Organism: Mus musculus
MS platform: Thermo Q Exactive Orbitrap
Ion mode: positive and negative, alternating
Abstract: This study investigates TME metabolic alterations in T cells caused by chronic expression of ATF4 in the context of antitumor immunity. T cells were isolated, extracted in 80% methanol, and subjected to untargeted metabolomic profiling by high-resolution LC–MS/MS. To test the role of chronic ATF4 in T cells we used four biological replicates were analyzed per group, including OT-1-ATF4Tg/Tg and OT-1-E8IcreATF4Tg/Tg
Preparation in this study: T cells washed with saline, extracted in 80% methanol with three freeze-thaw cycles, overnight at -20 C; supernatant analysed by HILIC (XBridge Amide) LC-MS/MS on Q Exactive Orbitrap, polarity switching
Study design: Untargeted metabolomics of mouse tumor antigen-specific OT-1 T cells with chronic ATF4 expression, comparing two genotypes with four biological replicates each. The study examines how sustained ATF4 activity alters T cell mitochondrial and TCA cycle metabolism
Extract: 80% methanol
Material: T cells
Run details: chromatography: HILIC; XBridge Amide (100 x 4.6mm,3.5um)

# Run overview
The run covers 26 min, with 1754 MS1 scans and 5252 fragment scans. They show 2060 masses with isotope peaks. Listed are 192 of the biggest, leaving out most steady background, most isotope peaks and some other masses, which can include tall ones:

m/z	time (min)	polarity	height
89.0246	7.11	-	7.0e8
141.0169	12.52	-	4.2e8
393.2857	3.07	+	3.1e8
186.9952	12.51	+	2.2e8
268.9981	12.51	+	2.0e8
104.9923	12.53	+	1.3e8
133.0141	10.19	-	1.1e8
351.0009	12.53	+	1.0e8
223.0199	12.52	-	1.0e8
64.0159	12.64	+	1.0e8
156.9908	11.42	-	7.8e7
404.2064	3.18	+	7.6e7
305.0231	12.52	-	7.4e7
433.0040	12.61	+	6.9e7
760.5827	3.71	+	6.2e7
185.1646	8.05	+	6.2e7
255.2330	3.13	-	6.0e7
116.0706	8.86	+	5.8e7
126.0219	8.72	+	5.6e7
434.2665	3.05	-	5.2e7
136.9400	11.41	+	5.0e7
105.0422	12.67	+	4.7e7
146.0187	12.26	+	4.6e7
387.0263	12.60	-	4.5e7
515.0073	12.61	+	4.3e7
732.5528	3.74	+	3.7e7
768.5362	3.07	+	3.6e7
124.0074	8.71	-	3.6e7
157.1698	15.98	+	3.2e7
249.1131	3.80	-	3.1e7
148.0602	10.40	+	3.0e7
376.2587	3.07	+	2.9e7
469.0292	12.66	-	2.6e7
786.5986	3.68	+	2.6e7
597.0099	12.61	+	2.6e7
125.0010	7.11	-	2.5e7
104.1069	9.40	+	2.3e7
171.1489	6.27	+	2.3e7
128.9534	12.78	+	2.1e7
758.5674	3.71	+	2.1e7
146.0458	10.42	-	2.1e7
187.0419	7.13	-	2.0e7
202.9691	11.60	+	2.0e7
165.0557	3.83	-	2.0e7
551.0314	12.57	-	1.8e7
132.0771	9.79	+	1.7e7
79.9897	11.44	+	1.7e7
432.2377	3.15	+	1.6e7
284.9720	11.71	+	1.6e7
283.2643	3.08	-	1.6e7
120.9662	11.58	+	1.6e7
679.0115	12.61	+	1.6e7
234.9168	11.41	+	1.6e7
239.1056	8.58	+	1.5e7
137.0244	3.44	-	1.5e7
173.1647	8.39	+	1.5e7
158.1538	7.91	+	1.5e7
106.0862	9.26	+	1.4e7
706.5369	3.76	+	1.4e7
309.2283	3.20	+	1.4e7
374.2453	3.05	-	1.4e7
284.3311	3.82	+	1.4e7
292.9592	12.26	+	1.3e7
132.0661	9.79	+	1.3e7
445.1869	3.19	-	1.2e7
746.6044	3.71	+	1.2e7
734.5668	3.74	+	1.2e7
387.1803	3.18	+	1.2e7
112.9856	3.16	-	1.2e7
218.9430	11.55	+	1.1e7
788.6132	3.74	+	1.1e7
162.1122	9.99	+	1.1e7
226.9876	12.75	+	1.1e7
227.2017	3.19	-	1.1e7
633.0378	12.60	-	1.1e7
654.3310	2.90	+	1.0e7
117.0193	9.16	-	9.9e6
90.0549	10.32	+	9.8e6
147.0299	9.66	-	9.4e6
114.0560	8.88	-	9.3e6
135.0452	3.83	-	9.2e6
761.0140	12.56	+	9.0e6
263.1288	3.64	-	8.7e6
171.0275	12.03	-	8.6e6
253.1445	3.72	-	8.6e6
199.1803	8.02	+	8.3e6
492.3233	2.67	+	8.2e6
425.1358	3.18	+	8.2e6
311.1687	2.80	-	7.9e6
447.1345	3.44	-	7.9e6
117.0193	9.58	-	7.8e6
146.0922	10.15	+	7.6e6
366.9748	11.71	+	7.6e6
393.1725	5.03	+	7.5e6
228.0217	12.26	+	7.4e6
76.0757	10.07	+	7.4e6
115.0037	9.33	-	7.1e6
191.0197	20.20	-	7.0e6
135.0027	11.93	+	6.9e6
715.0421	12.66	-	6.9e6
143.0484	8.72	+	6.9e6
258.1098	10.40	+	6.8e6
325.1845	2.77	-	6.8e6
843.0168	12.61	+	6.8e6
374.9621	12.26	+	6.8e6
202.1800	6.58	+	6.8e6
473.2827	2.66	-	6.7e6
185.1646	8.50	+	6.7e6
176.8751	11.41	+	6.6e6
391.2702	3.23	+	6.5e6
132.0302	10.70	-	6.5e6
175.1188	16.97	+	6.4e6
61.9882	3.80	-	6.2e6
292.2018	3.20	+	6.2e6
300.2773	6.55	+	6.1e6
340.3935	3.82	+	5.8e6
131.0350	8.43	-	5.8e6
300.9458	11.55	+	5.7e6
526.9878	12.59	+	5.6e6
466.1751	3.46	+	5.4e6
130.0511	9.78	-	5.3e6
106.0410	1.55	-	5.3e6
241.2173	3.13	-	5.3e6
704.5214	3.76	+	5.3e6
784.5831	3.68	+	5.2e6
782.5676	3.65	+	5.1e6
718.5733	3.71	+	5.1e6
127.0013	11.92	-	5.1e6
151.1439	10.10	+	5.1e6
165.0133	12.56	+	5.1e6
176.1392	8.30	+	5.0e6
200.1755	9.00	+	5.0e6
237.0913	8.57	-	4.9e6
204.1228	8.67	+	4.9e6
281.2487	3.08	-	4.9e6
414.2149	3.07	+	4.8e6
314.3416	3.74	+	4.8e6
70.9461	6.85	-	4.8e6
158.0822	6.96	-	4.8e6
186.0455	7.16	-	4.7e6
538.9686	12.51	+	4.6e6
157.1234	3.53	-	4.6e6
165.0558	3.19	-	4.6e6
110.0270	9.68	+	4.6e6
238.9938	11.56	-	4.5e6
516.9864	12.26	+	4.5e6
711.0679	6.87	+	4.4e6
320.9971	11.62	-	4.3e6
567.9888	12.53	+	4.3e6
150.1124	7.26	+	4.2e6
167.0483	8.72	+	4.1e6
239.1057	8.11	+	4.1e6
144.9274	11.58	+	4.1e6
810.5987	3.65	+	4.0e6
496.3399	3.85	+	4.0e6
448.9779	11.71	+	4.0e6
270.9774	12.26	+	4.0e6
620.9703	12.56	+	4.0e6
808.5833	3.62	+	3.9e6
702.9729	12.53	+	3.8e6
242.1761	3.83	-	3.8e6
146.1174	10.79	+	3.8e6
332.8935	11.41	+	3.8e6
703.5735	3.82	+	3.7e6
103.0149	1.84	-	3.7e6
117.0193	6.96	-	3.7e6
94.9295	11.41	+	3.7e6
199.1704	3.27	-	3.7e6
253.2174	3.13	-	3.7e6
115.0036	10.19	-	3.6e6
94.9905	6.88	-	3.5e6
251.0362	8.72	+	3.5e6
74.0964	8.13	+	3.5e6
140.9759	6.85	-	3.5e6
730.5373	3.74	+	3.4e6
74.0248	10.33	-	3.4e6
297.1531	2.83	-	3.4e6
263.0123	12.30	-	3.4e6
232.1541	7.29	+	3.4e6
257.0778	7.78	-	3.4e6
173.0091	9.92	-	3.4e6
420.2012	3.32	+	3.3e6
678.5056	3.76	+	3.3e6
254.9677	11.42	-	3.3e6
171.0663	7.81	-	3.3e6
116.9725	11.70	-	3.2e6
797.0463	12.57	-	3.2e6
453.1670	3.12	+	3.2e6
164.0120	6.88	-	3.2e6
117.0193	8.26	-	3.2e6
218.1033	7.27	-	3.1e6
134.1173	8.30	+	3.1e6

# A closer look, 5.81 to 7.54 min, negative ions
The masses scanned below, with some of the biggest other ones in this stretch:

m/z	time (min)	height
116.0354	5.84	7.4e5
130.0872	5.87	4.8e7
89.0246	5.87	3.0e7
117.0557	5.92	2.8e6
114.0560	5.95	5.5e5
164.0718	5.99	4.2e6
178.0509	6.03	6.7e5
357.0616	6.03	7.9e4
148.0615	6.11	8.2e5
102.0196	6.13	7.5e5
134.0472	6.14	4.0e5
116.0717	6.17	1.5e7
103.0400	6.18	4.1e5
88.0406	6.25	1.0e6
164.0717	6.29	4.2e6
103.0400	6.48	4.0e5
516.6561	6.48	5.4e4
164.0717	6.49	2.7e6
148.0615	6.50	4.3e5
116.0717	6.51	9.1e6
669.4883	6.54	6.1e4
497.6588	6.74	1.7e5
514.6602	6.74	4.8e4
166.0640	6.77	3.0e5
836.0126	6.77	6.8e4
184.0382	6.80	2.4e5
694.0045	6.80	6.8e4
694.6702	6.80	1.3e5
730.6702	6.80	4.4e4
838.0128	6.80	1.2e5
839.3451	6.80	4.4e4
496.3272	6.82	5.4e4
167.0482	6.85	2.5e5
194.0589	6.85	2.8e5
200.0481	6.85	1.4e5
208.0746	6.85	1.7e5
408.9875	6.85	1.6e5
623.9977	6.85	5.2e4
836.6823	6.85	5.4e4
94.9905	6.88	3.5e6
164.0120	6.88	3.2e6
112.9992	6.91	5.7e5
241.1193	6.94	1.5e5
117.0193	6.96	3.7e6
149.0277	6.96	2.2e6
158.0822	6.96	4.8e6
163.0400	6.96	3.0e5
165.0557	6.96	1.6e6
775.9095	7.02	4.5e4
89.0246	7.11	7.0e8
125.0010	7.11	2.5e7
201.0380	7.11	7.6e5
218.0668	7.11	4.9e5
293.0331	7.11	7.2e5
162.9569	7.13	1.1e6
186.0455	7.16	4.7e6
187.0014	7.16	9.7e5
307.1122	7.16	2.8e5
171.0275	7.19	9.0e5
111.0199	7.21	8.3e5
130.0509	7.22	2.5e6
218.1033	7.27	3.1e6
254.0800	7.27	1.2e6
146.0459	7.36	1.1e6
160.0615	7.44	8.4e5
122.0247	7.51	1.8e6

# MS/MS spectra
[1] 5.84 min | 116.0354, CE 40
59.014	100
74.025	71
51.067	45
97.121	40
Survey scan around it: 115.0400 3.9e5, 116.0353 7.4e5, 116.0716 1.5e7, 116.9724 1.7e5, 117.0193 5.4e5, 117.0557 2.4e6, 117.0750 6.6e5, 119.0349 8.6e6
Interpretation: C4H6NO3-; most likely C4H7NO3 as [M-H]-. No structure assigned. Estimated probability 0.88. The spectrum may be mixed.
Assigned peaks:
  m/z 59.014 C2H3O2- loss of C2H3NO
  m/z 74.025 C2H4NO2- loss of C2H2O
Possible structures for C4H7NO3 [M-H]- (probability):
  acetamido acetate, CC(=O)NOC(C)=O: 0.08
  [(2E)-2-hydroxyiminoethyl] acetate, CC(=O)OCC=NO: 0.03
  not listed: 0.89

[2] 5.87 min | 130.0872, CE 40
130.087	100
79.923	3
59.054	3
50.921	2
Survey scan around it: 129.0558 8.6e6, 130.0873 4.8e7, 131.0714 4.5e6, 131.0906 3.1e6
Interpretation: C6H12NO2-; most likely C6H13NO2 as [M-H]-. No structure assigned.

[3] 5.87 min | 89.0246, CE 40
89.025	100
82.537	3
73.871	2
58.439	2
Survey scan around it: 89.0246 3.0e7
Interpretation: Ion formula C3H5O3-; adduct and structure open. Possibly formed in the source.

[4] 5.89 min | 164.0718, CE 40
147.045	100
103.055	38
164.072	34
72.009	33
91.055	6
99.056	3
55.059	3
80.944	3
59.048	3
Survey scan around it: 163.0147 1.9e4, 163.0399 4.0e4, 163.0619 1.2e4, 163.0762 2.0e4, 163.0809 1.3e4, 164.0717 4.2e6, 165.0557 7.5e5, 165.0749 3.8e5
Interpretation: Phenylalanine, NC(Cc1ccccc1)C(=O)O or a close isomer (C9H11NO2, [M-H]-). Estimated probability 0.94. Likely class: Carboxylic acids and derivatives.
Assigned peaks:
  m/z 72.009 C2H2NO2- loss of C7H8
  m/z 91.055 C7H7- loss of C2H3NO2
  m/z 103.055 C8H7- loss of CH3NO2
  m/z 147.045 C9H7O2- loss of NH3
  m/z 164.072 C9H10NO2- precursor
Possible structures for C9H11NO2 [M-H]- (probability):
  Phenylalanine, NC(Cc1ccccc1)C(=O)O: 0.48
  not listed: 0.52

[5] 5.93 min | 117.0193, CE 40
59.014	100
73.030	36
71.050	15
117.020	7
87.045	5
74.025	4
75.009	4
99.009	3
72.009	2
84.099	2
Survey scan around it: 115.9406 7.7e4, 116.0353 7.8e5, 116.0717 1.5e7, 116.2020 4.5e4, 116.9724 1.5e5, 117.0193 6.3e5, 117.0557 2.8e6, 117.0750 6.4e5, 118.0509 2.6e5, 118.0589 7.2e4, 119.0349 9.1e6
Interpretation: Ion formula C4H5O4-; adduct and structure open. Estimated probability 1.00.
Assigned peaks:
  m/z 59.014 C2H3O2- loss of C2H2O2
  m/z 73.030 C3H5O2- loss of CO2
  m/z 117.020 C4H5O4- precursor

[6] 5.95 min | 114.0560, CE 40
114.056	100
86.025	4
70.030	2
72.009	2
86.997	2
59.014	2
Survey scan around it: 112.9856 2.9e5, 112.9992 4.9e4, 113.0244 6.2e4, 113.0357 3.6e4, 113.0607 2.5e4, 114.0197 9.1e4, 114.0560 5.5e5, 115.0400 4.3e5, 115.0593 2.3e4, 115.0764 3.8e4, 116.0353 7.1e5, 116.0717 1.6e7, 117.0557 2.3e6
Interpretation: C5H8NO2-; most likely C5H9NO2 as [M-H]-. No structure assigned. Estimated probability 0.86.
Assigned peaks:
  m/z 59.014 C2H3O2- loss of C3H5N
  m/z 70.030 C3H4NO- loss of C2H4O
  m/z 72.009 C2H2NO2- loss of C3H6
  m/z 86.025 C3H4NO2- loss of C2H4
  m/z 114.056 C5H8NO2- precursor

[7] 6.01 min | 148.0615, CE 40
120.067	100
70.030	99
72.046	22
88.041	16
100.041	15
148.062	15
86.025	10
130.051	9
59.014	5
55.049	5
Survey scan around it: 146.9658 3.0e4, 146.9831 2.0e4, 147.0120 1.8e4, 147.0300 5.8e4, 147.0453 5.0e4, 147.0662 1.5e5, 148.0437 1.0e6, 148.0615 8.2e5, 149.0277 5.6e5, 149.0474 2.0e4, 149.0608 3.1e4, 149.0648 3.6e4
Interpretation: Ion formula C5H10NO4-; adduct and structure open. Estimated probability 1.00.
Assigned peaks:
  m/z 59.014 C2H3O2- loss of C3H7NO2
  m/z 70.030 C3H4NO- loss of C2H6O3
  m/z 72.046 C3H6NO- loss of C2H4O3
  m/z 86.025 C3H4NO2- loss of C2H6O2
  m/z 88.041 C3H6NO2- loss of C2H4O2
  m/z 100.041 C4H6NO2- loss of CH4O2
  m/z 120.067 C4H10NO3- loss of CO
  m/z 130.051 C5H8NO3- loss of H2O
  m/z 148.062 C5H10NO4- precursor

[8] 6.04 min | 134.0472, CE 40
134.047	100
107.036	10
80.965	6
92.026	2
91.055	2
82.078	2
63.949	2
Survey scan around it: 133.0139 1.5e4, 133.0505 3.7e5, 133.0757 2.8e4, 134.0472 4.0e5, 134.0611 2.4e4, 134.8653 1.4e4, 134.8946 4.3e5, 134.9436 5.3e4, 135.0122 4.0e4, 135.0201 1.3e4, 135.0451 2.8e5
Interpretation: Ion formula C5H4N5-; adduct and structure open. This scan alone may not settle the call. Estimated probability 0.98.
Assigned peaks:
  m/z 92.026 C4H2N3- loss of CH2N2
  m/z 107.036 C4H3N4- loss of HCN
  m/z 134.047 C5H4N5- precursor

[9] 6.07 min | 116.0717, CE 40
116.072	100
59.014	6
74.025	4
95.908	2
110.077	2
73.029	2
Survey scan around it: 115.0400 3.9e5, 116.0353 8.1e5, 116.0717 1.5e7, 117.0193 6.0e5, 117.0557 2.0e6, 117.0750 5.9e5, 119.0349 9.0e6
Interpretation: Ion formula C5H10NO2-; adduct and structure open. Estimated probability 1.00.
Assigned peaks:
  m/z 59.014 C2H3O2- loss of C3H7N
  m/z 73.029 C3H5O2- loss of C2H5N
  m/z 74.025 C2H4NO2- loss of C3H6
  m/z 116.072 C5H10NO2- precursor

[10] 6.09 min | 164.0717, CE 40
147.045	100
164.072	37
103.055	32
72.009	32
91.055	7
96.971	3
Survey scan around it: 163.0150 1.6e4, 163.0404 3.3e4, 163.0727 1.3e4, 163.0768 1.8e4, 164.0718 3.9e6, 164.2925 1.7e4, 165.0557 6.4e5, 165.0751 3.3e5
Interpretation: Phenylalanine, NC(Cc1ccccc1)C(=O)O or a close isomer (C9H11NO2, [M-H]-). Estimated probability 0.95. Likely class: Carboxylic acids and derivatives.
Assigned peaks:
  m/z 72.009 C2H2NO2- loss of C7H8
  m/z 91.055 C7H7- loss of C2H3NO2
  m/z 103.055 C8H7- loss of CH3NO2
  m/z 147.045 C9H7O2- loss of NH3
  m/z 164.072 C9H10NO2- precursor
Possible structures for C9H11NO2 [M-H]- (probability):
  Phenylalanine, NC(Cc1ccccc1)C(=O)O: 0.48
  not listed: 0.52

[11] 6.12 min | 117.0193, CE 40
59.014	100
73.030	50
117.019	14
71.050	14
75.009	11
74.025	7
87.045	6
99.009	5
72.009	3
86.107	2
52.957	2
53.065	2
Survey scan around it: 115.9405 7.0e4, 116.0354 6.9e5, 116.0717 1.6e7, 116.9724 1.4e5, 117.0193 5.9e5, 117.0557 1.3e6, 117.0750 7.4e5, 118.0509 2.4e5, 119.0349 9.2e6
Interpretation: Ion formula C4H5O4-; adduct and structure open. Estimated probability 1.00.
Assigned peaks:
  m/z 59.014 C2H3O2- loss of C2H2O2
  m/z 73.030 C3H5O2- loss of CO2
  m/z 75.009 C2H3O3- loss of C2H2O
  m/z 99.009 C4H3O3- loss of H2O
  m/z 117.019 C4H5O4- precursor

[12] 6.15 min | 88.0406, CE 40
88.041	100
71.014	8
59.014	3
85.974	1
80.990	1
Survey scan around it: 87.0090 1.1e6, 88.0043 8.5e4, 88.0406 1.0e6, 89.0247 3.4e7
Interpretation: C3H6NO2-; most likely C3H7NO2 as [M-H]-. No structure assigned. Estimated probability 0.94.
Assigned peaks:
  m/z 59.014 C2H3O2- loss of CH3N
  m/z 71.014 C3H3O2- loss of NH3
  m/z 88.041 C3H6NO2- precursor

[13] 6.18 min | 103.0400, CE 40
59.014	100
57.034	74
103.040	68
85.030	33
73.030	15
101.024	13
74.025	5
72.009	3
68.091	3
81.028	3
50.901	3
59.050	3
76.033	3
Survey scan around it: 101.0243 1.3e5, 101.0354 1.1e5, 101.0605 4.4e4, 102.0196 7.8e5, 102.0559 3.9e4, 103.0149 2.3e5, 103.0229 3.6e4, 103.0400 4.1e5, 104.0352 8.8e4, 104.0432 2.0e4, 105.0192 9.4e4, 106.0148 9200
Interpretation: Ion formula C4H7O3-; adduct and structure open. Estimated probability 1.00.
Assigned peaks:
  m/z 57.034 C3H5O- loss of CH2O2
  m/z 59.014 C2H3O2- loss of C2H4O
  m/z 73.030 C3H5O2- loss of CH2O
  m/z 85.030 C4H5O2- loss of H2O
  m/z 103.040 C4H7O3- precursor

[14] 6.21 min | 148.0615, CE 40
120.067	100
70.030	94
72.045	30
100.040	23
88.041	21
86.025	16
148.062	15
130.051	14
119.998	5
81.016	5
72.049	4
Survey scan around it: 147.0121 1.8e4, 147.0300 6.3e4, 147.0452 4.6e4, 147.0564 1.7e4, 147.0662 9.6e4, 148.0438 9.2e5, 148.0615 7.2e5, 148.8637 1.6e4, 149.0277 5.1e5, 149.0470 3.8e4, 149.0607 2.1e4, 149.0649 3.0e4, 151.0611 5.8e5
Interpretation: Ion formula C5H10NO4-; adduct and structure open. Estimated probability 1.00.
Assigned peaks:
  m/z 70.030 C3H4NO- loss of C2H6O3
  m/z 72.045 C3H6NO- loss of C2H4O3
  m/z 86.025 C3H4NO2- loss of C2H6O2
  m/z 88.041 C3H6NO2- loss of C2H4O2
  m/z 100.040 C4H6NO2- loss of CH4O2
  m/z 120.067 C4H10NO3- loss of CO
  m/z 130.051 C5H8NO3- loss of H2O
  m/z 148.062 C5H10NO4- precursor

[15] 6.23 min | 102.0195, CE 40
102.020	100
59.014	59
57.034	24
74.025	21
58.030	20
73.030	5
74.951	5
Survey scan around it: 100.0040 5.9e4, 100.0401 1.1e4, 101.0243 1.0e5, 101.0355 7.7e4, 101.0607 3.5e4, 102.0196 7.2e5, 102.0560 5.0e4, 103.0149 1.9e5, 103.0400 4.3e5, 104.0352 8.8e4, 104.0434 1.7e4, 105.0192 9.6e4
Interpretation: C3H4NO3-; most likely C3H5NO3 as [M-H]-. No structure assigned. Estimated probability 0.98.
Assigned peaks:
  m/z 58.030 C2H4NO- loss of CO2
  m/z 59.014 C2H3O2- loss of HNCO
  m/z 74.025 C2H4NO2- loss of CO
  m/z 102.020 C3H4NO3- precursor
Possible structures for C3H5NO3 [M-H]- (probability):
  N-formyl-N-hydroxyacetamide, CC(=O)N(O)C=O: 0.15
  N-formylglycine, O=CNCC(=O)O: 0.09
  3-hydroxy-2-oxopropanamide, NC(=O)C(=O)CO (in silico): 0.03
  not listed: 0.73

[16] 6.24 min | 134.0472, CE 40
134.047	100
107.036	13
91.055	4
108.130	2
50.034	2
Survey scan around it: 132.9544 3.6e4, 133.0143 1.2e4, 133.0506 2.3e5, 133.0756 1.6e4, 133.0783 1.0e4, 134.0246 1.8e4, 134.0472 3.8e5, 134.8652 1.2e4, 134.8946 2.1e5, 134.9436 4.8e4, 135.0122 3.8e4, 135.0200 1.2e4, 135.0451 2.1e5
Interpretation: Ion formula C5H4N5-; adduct and structure open. Estimated probability 0.93.
Assigned peaks:
  m/z 107.036 C4H3N4- loss of HCN
  m/z 134.047 C5H4N5- precursor

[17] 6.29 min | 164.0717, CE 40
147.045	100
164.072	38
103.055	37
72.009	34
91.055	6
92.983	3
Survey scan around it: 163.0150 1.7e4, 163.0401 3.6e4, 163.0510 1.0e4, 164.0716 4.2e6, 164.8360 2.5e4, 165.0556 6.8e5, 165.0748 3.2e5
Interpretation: Phenylalanine, NC(Cc1ccccc1)C(=O)O or a close isomer (C9H11NO2, [M-H]-). Estimated probability 0.95. Likely class: Carboxylic acids and derivatives.
Assigned peaks:
  m/z 72.009 C2H2NO2- loss of C7H8
  m/z 91.055 C7H7- loss of C2H3NO2
  m/z 103.055 C8H7- loss of CH3NO2
  m/z 147.045 C9H7O2- loss of NH3
  m/z 164.072 C9H10NO2- precursor
Possible structures for C9H11NO2 [M-H]- (probability):
  Phenylalanine, NC(Cc1ccccc1)C(=O)O: 0.48
  not listed: 0.52

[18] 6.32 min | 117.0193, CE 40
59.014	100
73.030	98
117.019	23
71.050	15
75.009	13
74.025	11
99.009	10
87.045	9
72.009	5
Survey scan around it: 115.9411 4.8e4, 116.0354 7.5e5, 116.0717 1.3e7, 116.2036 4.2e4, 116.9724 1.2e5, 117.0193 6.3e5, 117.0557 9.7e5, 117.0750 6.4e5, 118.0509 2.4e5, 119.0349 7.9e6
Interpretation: C4H5O4-; most likely C4H6O4 as [M-H]-. No structure assigned. Estimated probability 0.99.
Assigned peaks:
  m/z 59.014 C2H3O2- loss of C2H2O2
  m/z 73.030 C3H5O2- loss of CO2
  m/z 75.009 C2H3O3- loss of C2H2O
  m/z 99.009 C4H3O3- loss of H2O
  m/z 117.019 C4H5O4- precursor
Possible structures for C4H6O4 [M-H]- (probability):
  Succinic acid, O=C(O)CCC(=O)O: 0.36
  not listed: 0.64

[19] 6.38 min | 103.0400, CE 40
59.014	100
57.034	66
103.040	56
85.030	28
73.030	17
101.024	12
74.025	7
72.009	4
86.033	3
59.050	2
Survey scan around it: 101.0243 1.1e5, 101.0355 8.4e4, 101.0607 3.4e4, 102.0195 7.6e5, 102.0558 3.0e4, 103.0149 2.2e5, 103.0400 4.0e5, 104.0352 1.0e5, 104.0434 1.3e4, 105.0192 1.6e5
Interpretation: Ion formula C4H7O3-; adduct and structure open. Estimated probability 1.00.
Assigned peaks:
  m/z 57.034 C3H5O- loss of CH2O2
  m/z 59.014 C2H3O2- loss of C2H4O
  m/z 73.030 C3H5O2- loss of CH2O
  m/z 85.030 C4H5O2- loss of H2O
  m/z 103.040 C4H7O3- precursor

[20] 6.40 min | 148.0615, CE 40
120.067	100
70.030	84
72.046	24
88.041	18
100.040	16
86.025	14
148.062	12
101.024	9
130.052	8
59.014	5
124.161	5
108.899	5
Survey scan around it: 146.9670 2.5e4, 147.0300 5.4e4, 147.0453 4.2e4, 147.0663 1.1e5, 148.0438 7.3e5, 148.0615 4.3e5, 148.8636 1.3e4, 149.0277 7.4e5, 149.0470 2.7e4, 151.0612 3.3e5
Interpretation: Ion formula C5H10NO4-; adduct and structure open. Estimated probability 1.00.
Assigned peaks:
  m/z 59.014 C2H3O2- loss of C3H7NO2
  m/z 70.030 C3H4NO- loss of C2H6O3
  m/z 72.046 C3H6NO- loss of C2H4O3
  m/z 86.025 C3H4NO2- loss of C2H6O2
  m/z 88.041 C3H6NO2- loss of C2H4O2
  m/z 100.040 C4H6NO2- loss of CH4O2
  m/z 101.024 C4H5O3- loss of CH5NO
  m/z 120.067 C4H10NO3- loss of CO
  m/z 130.052 C5H8NO3- loss of H2O
  m/z 148.062 C5H10NO4- precursor

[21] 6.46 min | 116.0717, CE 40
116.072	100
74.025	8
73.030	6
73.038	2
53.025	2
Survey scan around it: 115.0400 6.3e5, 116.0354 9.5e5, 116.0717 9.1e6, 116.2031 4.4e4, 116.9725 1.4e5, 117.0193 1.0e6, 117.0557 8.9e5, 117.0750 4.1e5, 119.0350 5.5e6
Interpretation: Ion formula C5H10NO2-; adduct and structure open. Estimated probability 1.00.
Assigned peaks:
  m/z 73.030 C3H5O2- loss of C2H5N
  m/z 74.025 C2H4NO2- loss of C3H6
  m/z 116.072 C5H10NO2- precursor

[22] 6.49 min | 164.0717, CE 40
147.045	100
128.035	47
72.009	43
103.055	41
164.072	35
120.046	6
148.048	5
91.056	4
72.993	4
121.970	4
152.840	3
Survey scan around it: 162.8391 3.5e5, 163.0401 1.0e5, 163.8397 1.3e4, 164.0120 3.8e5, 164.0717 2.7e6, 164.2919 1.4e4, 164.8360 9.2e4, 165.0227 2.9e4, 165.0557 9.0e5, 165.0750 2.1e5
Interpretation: Phenylalanine, NC(Cc1ccccc1)C(=O)O; C9H11NO2, [M-H]-. No standard was run. Estimated probability 0.95. Likely class: Carboxylic acids and derivatives.
Assigned peaks:
  m/z 72.009 C2H2NO2- loss of C7H8
  m/z 91.056 C7H7- loss of C2H3NO2
  m/z 103.055 C8H7- loss of CH3NO2
  m/z 120.046 C7H6NO- loss of C2H4O
  m/z 147.045 C9H7O2- loss of NH3
  m/z 164.072 C9H10NO2- precursor
Possible structures for C9H11NO2 [M-H]- (probability):
  Phenylalanine, NC(Cc1ccccc1)C(=O)O: 0.95
  not listed: 0.05

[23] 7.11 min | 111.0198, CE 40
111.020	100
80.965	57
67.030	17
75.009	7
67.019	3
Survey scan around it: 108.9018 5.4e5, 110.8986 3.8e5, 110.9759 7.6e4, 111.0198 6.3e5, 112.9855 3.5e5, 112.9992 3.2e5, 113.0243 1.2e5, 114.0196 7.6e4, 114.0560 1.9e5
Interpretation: Ion formula C4H3N2O2-; adduct and structure open. This scan alone may not settle the call.

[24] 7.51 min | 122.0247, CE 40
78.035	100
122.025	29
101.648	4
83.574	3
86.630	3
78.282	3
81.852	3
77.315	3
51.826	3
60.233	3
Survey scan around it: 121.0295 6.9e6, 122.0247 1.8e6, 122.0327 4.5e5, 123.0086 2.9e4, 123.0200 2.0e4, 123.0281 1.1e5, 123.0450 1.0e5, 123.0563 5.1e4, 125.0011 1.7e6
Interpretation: C6H4NO2-; most likely C6H5NO2 as [M-H]-. No structure assigned. This scan alone may not settle the call. Estimated probability 0.92.
Assigned peaks:
  m/z 78.035 C5H4N- loss of CO2
  m/z 122.025 C6H4NO2- precursor
Possible structures for C6H5NO2 [M-H]- (probability):
  nicotinic acid, O=C(O)c1cccnc1: 0.32
  Isonicotinic acid, O=C(O)c1ccncc1: 0.09
  not listed: 0.59

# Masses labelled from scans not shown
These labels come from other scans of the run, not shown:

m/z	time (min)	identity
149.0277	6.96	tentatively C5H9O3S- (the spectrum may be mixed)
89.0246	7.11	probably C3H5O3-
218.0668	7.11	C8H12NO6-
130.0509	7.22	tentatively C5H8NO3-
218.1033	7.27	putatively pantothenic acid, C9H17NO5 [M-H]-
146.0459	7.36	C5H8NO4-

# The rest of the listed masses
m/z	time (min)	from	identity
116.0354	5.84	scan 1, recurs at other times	probably C4H7NO3 [M-H]- (the spectrum may be mixed) (perhaps background, or a peak's tail)
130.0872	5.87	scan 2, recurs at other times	probably C6H13NO2 [M-H]- (perhaps background, or a peak's tail)
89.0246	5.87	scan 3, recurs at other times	probably C3H5O3- (perhaps background, or a peak's tail)
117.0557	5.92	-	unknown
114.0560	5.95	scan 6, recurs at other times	probably C5H9NO2 [M-H]- (perhaps background, or a peak's tail)
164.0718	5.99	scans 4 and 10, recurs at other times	Phenylalanine or an isomer, C9H11NO2 [M-H]- (perhaps background, or a peak's tail)
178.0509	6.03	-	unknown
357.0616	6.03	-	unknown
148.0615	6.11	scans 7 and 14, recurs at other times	C5H10NO4- (perhaps background, or a peak's tail)
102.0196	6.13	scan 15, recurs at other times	probably C3H5NO3 [M-H]- (perhaps background, or a peak's tail)
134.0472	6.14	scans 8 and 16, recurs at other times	probably C5H4N5- (perhaps background, or a peak's tail)
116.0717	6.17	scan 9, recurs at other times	C5H10NO2- (perhaps background, or a peak's tail)
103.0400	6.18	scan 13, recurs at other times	C4H7O3- (perhaps background, or a peak's tail)
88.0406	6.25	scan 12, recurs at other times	probably C3H7NO2 [M-H]- (perhaps background, or a peak's tail)
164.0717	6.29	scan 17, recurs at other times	Phenylalanine or an isomer, C9H11NO2 [M-H]- (perhaps background, or a peak's tail)
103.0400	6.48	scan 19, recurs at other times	C4H7O3- (perhaps background, or a peak's tail)
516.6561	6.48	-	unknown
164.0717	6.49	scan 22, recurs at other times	Phenylalanine, C9H11NO2 [M-H]- (perhaps background, or a peak's tail)
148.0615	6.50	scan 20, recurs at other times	C5H10NO4- (perhaps background, or a peak's tail)
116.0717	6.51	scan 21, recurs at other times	C5H10NO2- (perhaps background, or a peak's tail)
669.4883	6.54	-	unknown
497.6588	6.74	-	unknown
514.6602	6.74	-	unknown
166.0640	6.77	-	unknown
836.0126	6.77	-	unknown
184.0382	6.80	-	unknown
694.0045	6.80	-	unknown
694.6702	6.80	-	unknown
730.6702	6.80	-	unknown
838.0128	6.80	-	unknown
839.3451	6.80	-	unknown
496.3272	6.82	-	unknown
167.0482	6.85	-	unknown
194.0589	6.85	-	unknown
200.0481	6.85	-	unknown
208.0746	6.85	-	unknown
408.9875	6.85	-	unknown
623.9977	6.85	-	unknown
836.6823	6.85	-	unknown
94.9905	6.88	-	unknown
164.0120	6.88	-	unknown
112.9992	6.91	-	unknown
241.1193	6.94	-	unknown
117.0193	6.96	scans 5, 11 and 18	probably C4H6O4 [M-H]-
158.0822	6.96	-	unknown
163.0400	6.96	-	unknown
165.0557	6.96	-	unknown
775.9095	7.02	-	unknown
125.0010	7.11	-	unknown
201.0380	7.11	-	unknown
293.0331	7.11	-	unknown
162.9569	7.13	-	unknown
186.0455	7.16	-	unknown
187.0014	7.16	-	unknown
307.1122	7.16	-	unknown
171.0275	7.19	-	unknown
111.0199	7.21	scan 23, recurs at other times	probably C4H3N2O2- (perhaps background, or a peak's tail)
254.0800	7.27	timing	probably [M+Cl]- of the molecule that gives 218.1033 (putatively pantothenic acid)
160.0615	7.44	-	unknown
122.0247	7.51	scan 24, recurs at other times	probably C6H5NO2 [M-H]- (perhaps background, or a peak's tail)

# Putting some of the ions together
- At 7.27 min, 2 masses probably come from one molecule, putatively pantothenic acid (C9H17NO5): 218.1033 [M-H]- and 254.0800 [M+Cl]-.